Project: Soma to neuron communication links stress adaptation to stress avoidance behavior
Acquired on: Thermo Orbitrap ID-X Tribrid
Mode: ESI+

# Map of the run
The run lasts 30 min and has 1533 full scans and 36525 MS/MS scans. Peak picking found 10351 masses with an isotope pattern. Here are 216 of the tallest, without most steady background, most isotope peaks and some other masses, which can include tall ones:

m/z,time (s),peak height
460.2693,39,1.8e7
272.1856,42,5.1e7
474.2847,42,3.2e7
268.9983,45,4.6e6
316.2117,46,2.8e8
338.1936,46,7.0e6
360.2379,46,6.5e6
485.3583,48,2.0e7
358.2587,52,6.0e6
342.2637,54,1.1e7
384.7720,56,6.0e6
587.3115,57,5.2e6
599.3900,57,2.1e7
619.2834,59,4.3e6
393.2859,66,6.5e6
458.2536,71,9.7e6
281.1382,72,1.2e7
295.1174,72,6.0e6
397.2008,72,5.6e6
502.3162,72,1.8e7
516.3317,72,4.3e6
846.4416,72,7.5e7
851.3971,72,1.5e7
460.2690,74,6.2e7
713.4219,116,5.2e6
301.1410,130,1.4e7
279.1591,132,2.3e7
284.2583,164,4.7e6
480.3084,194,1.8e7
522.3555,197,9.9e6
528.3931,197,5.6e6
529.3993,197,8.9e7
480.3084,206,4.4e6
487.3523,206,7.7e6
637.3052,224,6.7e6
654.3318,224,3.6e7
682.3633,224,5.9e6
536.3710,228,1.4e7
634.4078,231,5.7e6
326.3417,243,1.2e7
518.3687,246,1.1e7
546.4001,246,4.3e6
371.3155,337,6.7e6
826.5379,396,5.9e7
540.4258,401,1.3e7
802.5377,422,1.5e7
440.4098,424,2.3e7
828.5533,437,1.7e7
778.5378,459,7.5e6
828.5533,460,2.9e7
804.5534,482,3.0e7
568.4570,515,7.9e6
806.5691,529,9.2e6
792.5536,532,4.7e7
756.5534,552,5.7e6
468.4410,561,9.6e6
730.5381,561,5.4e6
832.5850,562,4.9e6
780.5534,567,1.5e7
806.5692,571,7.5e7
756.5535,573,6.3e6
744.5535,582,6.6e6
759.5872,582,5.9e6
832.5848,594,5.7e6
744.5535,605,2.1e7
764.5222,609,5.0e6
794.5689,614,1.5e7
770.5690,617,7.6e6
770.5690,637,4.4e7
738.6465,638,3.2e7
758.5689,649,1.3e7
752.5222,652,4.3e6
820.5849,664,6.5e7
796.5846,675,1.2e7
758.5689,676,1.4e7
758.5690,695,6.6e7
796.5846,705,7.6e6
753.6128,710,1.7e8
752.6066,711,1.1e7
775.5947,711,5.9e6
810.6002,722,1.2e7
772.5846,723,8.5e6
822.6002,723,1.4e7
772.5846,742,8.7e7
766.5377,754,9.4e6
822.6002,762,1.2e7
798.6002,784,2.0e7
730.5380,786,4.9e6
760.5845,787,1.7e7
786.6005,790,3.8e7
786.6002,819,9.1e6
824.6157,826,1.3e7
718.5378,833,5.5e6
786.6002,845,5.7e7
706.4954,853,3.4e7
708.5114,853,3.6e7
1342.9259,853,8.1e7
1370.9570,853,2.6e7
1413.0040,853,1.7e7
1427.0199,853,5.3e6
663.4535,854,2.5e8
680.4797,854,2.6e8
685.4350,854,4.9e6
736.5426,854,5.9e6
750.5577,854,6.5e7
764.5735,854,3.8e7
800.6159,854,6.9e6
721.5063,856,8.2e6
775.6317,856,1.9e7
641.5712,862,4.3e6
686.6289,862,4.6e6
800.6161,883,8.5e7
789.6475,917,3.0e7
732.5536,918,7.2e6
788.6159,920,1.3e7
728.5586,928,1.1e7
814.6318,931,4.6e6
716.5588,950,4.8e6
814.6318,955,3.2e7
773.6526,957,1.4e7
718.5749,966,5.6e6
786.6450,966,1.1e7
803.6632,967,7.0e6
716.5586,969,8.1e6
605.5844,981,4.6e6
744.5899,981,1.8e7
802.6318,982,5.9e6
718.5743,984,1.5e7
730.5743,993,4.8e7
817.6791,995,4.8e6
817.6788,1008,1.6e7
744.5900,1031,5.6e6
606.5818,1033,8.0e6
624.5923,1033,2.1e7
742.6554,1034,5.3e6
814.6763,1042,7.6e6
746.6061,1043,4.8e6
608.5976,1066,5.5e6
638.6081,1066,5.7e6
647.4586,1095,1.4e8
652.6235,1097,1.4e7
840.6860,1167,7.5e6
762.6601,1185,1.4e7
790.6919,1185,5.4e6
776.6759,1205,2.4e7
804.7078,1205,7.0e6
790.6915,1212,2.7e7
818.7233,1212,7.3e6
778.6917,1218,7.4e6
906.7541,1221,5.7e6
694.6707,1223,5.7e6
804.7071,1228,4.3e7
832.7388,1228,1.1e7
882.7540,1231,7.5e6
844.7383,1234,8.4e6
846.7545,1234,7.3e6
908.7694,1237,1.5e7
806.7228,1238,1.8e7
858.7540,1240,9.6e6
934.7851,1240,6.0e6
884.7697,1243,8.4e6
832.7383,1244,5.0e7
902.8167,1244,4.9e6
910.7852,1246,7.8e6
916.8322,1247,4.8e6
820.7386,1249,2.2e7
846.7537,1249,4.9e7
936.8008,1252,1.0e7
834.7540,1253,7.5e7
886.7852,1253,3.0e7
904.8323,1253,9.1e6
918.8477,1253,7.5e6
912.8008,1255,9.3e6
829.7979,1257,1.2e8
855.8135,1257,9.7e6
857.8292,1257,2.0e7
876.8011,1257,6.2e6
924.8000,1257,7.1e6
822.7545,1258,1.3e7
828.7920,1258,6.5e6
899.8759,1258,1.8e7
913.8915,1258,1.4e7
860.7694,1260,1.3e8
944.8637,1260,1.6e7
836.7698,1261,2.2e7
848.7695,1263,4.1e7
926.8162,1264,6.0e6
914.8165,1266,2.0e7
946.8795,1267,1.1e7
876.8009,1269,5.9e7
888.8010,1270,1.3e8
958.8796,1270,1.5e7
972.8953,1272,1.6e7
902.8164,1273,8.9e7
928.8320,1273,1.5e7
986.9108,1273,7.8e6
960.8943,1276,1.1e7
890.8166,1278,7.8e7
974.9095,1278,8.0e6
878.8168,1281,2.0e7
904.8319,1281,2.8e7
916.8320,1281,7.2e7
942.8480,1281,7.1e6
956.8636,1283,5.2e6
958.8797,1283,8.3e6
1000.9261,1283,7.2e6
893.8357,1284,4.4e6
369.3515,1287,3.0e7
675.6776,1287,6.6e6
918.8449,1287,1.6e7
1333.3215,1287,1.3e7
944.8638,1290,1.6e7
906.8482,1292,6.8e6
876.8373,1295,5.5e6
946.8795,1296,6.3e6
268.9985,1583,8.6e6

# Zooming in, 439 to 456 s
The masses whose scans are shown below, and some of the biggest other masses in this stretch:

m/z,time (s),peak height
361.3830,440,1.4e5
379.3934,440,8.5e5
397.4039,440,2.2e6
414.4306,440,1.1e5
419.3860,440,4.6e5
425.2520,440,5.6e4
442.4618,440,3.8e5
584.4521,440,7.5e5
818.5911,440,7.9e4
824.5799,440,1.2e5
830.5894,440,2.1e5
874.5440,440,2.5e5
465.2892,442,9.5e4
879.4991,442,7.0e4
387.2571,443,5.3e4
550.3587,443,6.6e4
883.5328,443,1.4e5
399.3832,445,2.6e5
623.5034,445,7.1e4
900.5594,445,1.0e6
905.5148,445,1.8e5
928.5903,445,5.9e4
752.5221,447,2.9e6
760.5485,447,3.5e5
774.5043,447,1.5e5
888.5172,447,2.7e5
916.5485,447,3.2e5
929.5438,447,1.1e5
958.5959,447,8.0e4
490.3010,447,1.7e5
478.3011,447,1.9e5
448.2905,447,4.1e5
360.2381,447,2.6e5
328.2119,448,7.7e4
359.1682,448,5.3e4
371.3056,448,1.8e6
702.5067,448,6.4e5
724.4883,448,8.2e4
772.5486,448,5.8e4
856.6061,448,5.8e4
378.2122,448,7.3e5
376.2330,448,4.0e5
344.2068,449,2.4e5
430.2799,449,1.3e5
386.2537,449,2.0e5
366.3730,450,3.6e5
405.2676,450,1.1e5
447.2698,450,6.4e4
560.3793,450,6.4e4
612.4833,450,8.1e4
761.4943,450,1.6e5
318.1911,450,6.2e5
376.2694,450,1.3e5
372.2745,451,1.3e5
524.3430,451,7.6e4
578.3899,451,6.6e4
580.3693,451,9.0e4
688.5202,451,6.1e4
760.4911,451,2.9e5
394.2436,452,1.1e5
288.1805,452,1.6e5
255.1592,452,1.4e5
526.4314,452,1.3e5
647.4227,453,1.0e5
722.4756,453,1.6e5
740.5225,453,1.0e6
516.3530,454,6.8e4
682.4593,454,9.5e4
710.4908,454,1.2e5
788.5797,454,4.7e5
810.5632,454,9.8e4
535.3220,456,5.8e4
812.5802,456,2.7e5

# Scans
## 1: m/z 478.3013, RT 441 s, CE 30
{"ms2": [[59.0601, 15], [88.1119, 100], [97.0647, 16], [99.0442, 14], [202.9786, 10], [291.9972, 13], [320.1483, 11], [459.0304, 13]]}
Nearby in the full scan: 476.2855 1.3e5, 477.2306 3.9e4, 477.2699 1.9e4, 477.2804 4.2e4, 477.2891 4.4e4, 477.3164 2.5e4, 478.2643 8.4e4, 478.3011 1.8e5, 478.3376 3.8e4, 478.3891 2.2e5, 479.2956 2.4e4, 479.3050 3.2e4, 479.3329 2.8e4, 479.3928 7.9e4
Low-mass fragments fit 99.0442 C5H7O2+, 97.0647 C6H9O+, 88.1119 C5H14N+, 59.0601 C2H7N2+. The spectrum may be mixed.

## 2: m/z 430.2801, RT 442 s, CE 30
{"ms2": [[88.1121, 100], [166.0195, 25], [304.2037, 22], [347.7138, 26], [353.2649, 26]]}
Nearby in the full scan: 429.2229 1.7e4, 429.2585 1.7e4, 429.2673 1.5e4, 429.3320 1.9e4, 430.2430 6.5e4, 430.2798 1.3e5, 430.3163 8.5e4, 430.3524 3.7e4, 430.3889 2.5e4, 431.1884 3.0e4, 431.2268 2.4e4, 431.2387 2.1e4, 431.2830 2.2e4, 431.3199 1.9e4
Ranked ion formulas (unconfirmed): C22H40NO7+ 0.36. Low-mass fragments fit 88.1121 C5H14N+. The spectrum may be mixed.

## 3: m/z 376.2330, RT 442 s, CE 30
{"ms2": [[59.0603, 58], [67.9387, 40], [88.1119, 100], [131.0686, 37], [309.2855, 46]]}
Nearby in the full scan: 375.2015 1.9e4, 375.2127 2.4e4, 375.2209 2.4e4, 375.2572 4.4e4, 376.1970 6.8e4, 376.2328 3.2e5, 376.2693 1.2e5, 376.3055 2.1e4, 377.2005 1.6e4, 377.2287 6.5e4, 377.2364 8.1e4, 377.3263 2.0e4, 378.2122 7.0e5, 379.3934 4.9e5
Tentative composition C18H34NO7+. A better scan would help confirm this. Some main peaks are unassigned, so the spectrum may be mixed.

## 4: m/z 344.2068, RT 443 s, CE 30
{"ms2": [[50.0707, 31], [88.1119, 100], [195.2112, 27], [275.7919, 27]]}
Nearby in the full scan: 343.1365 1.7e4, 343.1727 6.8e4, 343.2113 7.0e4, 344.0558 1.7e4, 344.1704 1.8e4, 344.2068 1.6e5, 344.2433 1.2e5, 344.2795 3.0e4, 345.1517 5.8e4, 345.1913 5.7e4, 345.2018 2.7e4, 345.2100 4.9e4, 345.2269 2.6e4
Tentative composition C17H30NO6+. Another ion of the same compound would help confirm this. The spectrum may be mixed.
Annotated peaks:
  88.1119: C5H14N+
  195.2112: C14H27+

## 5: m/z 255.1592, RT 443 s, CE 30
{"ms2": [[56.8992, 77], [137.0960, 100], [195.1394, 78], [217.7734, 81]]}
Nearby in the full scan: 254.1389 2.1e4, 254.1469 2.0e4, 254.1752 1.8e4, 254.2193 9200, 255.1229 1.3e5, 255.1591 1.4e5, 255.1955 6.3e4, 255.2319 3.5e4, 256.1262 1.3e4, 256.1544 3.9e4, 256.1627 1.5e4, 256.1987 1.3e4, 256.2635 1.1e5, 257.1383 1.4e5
Tentative composition C14H23O4+. A better scan would help confirm this. The spectrum may be mixed.

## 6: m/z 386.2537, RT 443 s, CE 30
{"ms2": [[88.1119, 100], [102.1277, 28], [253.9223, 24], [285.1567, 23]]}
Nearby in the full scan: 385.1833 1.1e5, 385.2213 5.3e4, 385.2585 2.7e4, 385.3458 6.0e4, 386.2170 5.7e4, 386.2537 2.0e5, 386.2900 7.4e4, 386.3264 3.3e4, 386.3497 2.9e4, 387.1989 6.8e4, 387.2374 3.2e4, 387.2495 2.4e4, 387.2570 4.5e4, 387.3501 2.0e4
Tentative composition C20H36NO6+. A better scan would help confirm this. The spectrum may be mixed.
Annotated peaks:
  88.1119: C5H14N+
  102.1277: C6H16N+
  285.1567: C14H23NO5+•

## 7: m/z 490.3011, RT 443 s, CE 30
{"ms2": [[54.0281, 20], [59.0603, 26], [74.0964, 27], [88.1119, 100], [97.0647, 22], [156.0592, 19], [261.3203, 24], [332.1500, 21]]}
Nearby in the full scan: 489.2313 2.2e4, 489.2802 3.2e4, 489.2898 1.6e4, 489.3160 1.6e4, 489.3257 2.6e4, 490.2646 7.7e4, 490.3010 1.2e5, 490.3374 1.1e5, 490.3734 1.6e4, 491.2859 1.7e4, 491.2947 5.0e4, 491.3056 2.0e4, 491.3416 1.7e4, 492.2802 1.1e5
Low-mass fragments fit 97.0647 C6H9O+, 88.1119 C5H14N+, 74.0964 C4H12N+, 59.0603 C2H7N2+. The spectrum may be mixed.

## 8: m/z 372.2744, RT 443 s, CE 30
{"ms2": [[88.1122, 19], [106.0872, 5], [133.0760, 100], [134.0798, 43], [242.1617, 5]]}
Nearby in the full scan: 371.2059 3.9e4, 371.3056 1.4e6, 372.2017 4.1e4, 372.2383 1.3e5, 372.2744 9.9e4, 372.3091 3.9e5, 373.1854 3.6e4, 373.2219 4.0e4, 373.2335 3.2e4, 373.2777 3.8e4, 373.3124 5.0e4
The ion is C20H38NO5+. A better scan would help confirm this. Some main peaks are unassigned, so the spectrum may be mixed. The spectrum may be mixed.

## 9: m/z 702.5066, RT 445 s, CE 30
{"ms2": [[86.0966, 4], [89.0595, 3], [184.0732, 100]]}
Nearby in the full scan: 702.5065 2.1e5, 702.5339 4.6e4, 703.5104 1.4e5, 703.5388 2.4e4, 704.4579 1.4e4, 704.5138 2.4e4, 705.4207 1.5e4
Lipid: PC 30:2 (C38H72NO8P, [M+H]+).
Annotated peaks:
  184.0732: C5H15NO4P+

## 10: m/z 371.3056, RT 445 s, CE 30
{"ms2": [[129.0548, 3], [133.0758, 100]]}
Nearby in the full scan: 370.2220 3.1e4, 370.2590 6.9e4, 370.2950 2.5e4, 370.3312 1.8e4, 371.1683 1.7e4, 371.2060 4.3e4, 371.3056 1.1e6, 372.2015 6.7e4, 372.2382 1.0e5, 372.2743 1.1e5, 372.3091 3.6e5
C24H39N2O+; most likely C24H38N2O as [M+H]+. No structure assigned.
Annotated peaks:
  133.0758: C8H9N2+

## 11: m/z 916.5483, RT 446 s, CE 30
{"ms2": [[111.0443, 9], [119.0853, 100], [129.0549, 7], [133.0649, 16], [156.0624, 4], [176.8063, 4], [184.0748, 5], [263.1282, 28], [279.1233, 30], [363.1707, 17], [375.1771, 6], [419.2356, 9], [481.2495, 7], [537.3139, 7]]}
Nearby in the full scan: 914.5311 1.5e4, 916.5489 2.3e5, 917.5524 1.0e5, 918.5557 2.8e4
Low-mass fragments fit 129.0549 C6H9O3+, 119.0853 C9H11+, 111.0443 C6H7O2+.

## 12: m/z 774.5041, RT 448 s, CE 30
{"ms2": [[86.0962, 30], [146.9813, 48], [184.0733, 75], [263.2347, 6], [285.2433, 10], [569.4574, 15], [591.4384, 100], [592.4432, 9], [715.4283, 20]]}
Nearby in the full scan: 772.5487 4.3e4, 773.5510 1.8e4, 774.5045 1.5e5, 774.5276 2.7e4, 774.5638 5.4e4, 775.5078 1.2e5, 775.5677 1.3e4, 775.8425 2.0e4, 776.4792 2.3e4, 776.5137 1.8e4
C42H74NNaO8P+; most likely C42H74NO8P as [M+Na]+. No structure assigned. Class: Glycerophospholipids.
Annotated peaks:
  86.0962: C5H12N+
  146.9813: C2H5NaO4P+
  263.2347: C16H32NaO+
  715.4283: C39H65NaO8P+

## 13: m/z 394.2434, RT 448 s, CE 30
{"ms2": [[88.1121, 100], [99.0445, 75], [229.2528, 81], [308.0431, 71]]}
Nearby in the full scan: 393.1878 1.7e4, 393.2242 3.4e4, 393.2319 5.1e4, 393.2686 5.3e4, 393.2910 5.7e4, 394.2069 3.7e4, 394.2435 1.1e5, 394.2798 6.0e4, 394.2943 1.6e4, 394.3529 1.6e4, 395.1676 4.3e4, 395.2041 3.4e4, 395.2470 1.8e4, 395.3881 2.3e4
Tentative composition C18H36NO8+. The spectrum may be mixed.
Structure candidates for C18H32O8 [M+NH4]+, most likely first:
  C=CC(=O)OCCOCCOCCOCCOCCOCC1CCCO1: 12%
  other: 88%
Annotated peaks:
  88.1121: C5H14N+
  99.0445: C5H7O2+
  229.2528: C15H33O+

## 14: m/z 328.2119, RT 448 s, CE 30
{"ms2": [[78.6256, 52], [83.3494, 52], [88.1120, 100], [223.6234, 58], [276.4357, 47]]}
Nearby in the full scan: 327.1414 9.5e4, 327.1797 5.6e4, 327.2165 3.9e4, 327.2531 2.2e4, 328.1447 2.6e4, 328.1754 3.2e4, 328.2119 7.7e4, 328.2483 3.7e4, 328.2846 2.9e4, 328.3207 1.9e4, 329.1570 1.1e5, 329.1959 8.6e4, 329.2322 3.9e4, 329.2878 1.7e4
Tentative composition C17H30NO5+. A better scan would help confirm this. Some main peaks are unassigned, so the spectrum may be mixed. The spectrum may be mixed.

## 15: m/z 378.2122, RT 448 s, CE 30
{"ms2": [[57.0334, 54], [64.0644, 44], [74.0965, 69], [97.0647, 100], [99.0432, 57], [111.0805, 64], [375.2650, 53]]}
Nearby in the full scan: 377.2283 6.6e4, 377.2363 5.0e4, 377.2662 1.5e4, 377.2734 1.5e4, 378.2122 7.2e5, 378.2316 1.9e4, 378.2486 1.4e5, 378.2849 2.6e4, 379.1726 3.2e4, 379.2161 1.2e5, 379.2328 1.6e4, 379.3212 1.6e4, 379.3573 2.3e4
The ion is C17H32NO8+. A better scan would help confirm this.
Annotated peaks:
  57.0334: C3H5O+
  97.0647: C6H9O+
  99.0432: C5H7O2+
  111.0805: C7H11O+

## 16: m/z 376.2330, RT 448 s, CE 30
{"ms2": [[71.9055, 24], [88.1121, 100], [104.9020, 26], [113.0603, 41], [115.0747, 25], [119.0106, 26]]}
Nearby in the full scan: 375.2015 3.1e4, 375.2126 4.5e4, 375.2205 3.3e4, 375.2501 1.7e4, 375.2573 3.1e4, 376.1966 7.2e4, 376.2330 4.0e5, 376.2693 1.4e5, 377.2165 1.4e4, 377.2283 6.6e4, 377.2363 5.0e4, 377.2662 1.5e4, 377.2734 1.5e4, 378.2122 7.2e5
The ion is C18H34NO7+. A better scan would help confirm this.
Annotated peaks:
  88.1121: C5H14N+
  113.0603: C6H9O2+
  115.0747: C6H11O2+

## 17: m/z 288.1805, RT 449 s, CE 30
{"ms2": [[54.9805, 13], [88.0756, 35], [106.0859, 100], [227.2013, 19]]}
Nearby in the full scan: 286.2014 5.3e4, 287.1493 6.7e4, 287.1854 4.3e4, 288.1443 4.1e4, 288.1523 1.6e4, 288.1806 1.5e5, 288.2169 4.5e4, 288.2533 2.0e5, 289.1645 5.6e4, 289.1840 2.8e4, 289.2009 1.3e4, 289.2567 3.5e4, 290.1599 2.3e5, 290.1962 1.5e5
The ion is C14H26NO5+. A better scan would help confirm this. The spectrum may be mixed.
Annotated peaks:
  88.0756: C4H10NO+
  106.0859: C4H12NO2+

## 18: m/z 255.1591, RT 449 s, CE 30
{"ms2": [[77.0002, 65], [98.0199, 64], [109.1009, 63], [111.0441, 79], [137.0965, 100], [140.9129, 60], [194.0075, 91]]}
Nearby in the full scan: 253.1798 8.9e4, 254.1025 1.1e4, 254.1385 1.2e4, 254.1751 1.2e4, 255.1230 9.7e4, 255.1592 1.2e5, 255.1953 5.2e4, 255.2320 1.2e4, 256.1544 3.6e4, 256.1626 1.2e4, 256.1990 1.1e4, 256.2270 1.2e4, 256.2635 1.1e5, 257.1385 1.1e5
Tentative composition C14H23O4+. A better scan would help confirm this. Some main peaks are unassigned, so the spectrum may be mixed. The spectrum may be mixed.

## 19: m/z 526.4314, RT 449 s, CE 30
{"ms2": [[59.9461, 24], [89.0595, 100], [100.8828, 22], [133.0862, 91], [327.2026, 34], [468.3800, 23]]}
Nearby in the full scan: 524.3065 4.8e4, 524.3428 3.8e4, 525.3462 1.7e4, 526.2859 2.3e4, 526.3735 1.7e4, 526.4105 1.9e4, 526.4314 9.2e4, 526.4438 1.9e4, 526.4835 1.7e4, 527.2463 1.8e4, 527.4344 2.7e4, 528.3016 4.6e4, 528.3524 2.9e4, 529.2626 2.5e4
C27H60NO8+; most likely C27H56O8 as [M+NH4]+. No structure assigned. A better scan would help confirm this. The spectrum may be mixed.
Structure candidates for C27H56O8 [M+NH4]+, most likely first:
  CCCCCCCCCCCCCOCCOCCOCCOCCOCCOCCOCCO: 21%
  CCCCCCCCCCCC(C)OCCOCCOCCOCCOCCOCCOCCO (in silico): 5%
  other: 74%

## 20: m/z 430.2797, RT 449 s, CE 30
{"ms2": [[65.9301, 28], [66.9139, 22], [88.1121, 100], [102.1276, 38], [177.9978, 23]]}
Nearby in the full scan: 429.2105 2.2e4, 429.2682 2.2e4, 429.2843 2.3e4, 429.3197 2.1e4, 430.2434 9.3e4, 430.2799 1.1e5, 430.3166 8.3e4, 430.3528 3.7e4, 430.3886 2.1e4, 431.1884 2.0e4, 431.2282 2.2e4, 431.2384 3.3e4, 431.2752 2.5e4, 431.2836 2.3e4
Ranked ion formulas (unconfirmed): C22H40NO7+ 0.60. Low-mass fragments fit 102.1276 C6H16N+, 88.1121 C5H14N+. The spectrum may be mixed.

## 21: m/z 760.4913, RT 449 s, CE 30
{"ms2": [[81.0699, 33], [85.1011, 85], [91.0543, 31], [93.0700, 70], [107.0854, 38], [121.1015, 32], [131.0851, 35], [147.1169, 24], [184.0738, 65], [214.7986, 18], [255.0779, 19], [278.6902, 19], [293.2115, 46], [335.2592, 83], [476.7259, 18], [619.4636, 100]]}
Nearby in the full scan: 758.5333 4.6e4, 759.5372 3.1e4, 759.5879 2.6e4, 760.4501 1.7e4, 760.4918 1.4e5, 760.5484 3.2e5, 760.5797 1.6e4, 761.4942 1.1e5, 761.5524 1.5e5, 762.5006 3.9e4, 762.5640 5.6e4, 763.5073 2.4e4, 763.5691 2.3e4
The ion is C43H71NO8P+. Class: Glycerophospholipids.
Annotated peaks:
  81.0699: C6H9+
  85.1011: C6H13+
  91.0543: C7H7+
  93.0700: C7H9+
  107.0854: C8H11+
  121.1015: C9H13+
  131.0851: C10H11+
  147.1169: C11H15+
  184.0738: C5H15NO4P+
  255.0779: C12H16O4P+
  293.2115: C18H29O3+

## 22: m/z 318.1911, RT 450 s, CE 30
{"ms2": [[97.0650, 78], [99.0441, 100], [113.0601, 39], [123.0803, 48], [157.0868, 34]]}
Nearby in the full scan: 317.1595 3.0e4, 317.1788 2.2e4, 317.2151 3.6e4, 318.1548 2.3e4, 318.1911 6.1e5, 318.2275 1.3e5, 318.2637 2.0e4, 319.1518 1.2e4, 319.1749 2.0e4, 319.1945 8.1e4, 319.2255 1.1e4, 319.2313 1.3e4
Tentative composition C15H28NO6+.
Annotated peaks:
  97.0650: C6H9O+
  99.0441: C5H7O2+
  113.0601: C6H9O2+
  123.0803: C8H11O+

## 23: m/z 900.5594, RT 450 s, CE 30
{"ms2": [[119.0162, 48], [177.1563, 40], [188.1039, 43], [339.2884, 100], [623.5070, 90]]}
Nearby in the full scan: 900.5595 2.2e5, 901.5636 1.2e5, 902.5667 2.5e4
Tentatively the lipid PI 38:6 (C47H79O13P, [M+NH4]+).
Annotated peaks:
  339.2884: C21H39O3+
  623.5070: C34H71O9+

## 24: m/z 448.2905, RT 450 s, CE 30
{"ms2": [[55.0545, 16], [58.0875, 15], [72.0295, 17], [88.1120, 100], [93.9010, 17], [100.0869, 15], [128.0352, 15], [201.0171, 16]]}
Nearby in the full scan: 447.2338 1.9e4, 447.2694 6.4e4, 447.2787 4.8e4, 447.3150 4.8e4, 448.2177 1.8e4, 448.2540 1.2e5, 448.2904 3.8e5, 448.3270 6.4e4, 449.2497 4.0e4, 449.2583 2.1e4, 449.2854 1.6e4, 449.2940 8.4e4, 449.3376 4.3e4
Low-mass fragments fit 100.0869 C4H10N3+, 88.1120 C5H14N+, 55.0545 C4H7+.

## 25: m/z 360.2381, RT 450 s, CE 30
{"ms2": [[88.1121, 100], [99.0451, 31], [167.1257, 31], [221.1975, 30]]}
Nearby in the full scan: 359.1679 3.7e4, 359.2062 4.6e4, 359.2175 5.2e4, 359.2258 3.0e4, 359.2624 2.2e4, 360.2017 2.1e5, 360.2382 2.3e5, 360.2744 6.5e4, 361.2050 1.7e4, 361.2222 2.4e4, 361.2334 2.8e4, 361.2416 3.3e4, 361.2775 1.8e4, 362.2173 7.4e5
Tentative composition C18H34NO6+. A better scan would help confirm this. The spectrum may be mixed.
Annotated peaks:
  88.1121: C5H14N+

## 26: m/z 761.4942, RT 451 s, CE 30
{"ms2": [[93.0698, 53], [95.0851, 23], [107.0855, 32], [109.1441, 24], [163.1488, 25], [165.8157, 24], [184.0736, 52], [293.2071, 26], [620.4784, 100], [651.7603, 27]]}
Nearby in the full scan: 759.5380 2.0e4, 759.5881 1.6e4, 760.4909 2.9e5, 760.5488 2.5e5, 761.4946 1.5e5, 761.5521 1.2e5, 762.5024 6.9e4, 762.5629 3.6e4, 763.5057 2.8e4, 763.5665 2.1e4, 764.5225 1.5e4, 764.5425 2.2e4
Tentative composition C43H71NO8P+. The selected precursor is its M+1 isotope peak.

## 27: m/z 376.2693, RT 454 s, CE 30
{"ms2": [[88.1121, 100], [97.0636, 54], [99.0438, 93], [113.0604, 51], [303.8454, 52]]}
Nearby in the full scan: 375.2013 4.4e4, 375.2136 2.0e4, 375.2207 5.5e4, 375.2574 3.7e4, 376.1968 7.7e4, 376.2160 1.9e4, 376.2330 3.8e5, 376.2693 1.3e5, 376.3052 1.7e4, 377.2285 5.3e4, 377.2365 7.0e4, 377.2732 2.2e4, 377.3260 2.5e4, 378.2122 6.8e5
The ion is C19H38NO6+.
Annotated peaks:
  88.1121: C5H14N+
  99.0438: C5H7O2+
  113.0604: C6H9O2+

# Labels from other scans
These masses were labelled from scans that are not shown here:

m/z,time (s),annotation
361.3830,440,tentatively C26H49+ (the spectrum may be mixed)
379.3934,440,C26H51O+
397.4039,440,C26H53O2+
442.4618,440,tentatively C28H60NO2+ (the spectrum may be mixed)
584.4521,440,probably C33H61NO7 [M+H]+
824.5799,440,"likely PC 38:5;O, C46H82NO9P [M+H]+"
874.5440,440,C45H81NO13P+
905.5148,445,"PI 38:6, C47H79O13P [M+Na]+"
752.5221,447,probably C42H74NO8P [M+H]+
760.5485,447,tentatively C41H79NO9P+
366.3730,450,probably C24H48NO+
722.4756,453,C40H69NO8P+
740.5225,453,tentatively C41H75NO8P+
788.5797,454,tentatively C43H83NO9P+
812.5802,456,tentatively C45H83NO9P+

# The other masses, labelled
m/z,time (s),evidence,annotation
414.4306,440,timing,probably [M+NH4]+ of the molecule that gives 397.4039 (C26H52O2)
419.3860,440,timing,probably [M+Na]+ of the molecule that gives 397.4039 (C26H52O2)
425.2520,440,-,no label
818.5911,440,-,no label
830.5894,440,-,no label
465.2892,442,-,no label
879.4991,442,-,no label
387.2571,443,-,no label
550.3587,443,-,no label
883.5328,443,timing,probably [M+H]+ of the molecule that gives 905.5148 (PI 38:6)
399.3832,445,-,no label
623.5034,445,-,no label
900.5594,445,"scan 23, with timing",probably [M+NH4]+ of the molecule that gives 905.5148 (PI 38:6)
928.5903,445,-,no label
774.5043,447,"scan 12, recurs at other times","probably C42H74NO8P [M+Na]+ (perhaps background, or a peak's tail)"
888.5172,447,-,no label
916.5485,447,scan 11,no label
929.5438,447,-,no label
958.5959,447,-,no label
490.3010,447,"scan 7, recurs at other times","no label (perhaps background, or a peak's tail)"
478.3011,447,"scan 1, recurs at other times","no label (perhaps background, or a peak's tail)"
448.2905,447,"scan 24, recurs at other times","no label (perhaps background, or a peak's tail)"
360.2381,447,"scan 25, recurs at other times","tentatively C18H34NO6+ (the spectrum may be mixed) (perhaps background, or a peak's tail)"
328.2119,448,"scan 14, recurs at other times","tentatively C17H30NO5+ (the spectrum may be mixed) (perhaps background, or a peak's tail)"
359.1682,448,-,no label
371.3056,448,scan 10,probably C24H38N2O [M+H]+
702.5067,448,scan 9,"PC 30:2, C38H72NO8P [M+H]+"
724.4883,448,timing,probably [M+Na]+ of the molecule that gives 702.5067 (PC 30:2)
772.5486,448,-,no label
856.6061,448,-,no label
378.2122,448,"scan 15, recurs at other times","probably C17H32NO8+ (perhaps background, or a peak's tail)"
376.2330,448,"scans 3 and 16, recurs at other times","tentatively C18H34NO7+ (the spectrum may be mixed) (perhaps background, or a peak's tail)"
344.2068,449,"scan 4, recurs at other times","tentatively C17H30NO6+ (the spectrum may be mixed) (perhaps background, or a peak's tail)"
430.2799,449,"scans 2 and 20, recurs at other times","no label (perhaps background, or a peak's tail)"
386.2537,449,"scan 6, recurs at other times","tentatively C20H36NO6+ (the spectrum may be mixed) (perhaps background, or a peak's tail)"
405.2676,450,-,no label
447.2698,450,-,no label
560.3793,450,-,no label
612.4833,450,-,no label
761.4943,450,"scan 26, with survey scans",probably an isotope peak of 760.4911
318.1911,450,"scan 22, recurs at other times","tentatively C15H28NO6+ (perhaps background, or a peak's tail)"
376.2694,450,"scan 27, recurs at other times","C19H38NO6+ (perhaps background, or a peak's tail)"
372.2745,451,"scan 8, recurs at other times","probably C20H38NO5+ (the spectrum may be mixed) (perhaps background, or a peak's tail)"
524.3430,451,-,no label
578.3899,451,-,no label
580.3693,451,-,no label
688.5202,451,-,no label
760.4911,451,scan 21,C43H71NO8P+
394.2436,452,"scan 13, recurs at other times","tentatively C18H36NO8+ (the spectrum may be mixed) (perhaps background, or a peak's tail)"
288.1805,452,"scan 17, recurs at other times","probably C14H26NO5+ (the spectrum may be mixed) (perhaps background, or a peak's tail)"
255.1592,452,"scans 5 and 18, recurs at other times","tentatively C14H23O4+ (the spectrum may be mixed) (perhaps background, or a peak's tail)"
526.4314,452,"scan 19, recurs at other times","probably C27H56O8 [M+NH4]+ (the spectrum may be mixed) (perhaps background, or a peak's tail)"
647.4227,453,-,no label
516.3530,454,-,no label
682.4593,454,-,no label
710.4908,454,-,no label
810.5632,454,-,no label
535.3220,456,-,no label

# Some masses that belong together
- At 440 s, 3 masses probably come from one molecule, C26H52O2: 397.4039 [M+H]+, 419.3860 [M+Na]+ and 414.4306 [M+NH4]+.
- At 445 s, 3 masses probably come from one molecule, PI 38:6 (C47H79O13P): 905.5148 [M+Na]+, 883.5328 [M+H]+ and 900.5594 [M+NH4]+.
- At 448 s, 2 masses probably come from one molecule, PC 30:2 (C38H72NO8P): 702.5067 [M+H]+ and 724.4883 [M+Na]+.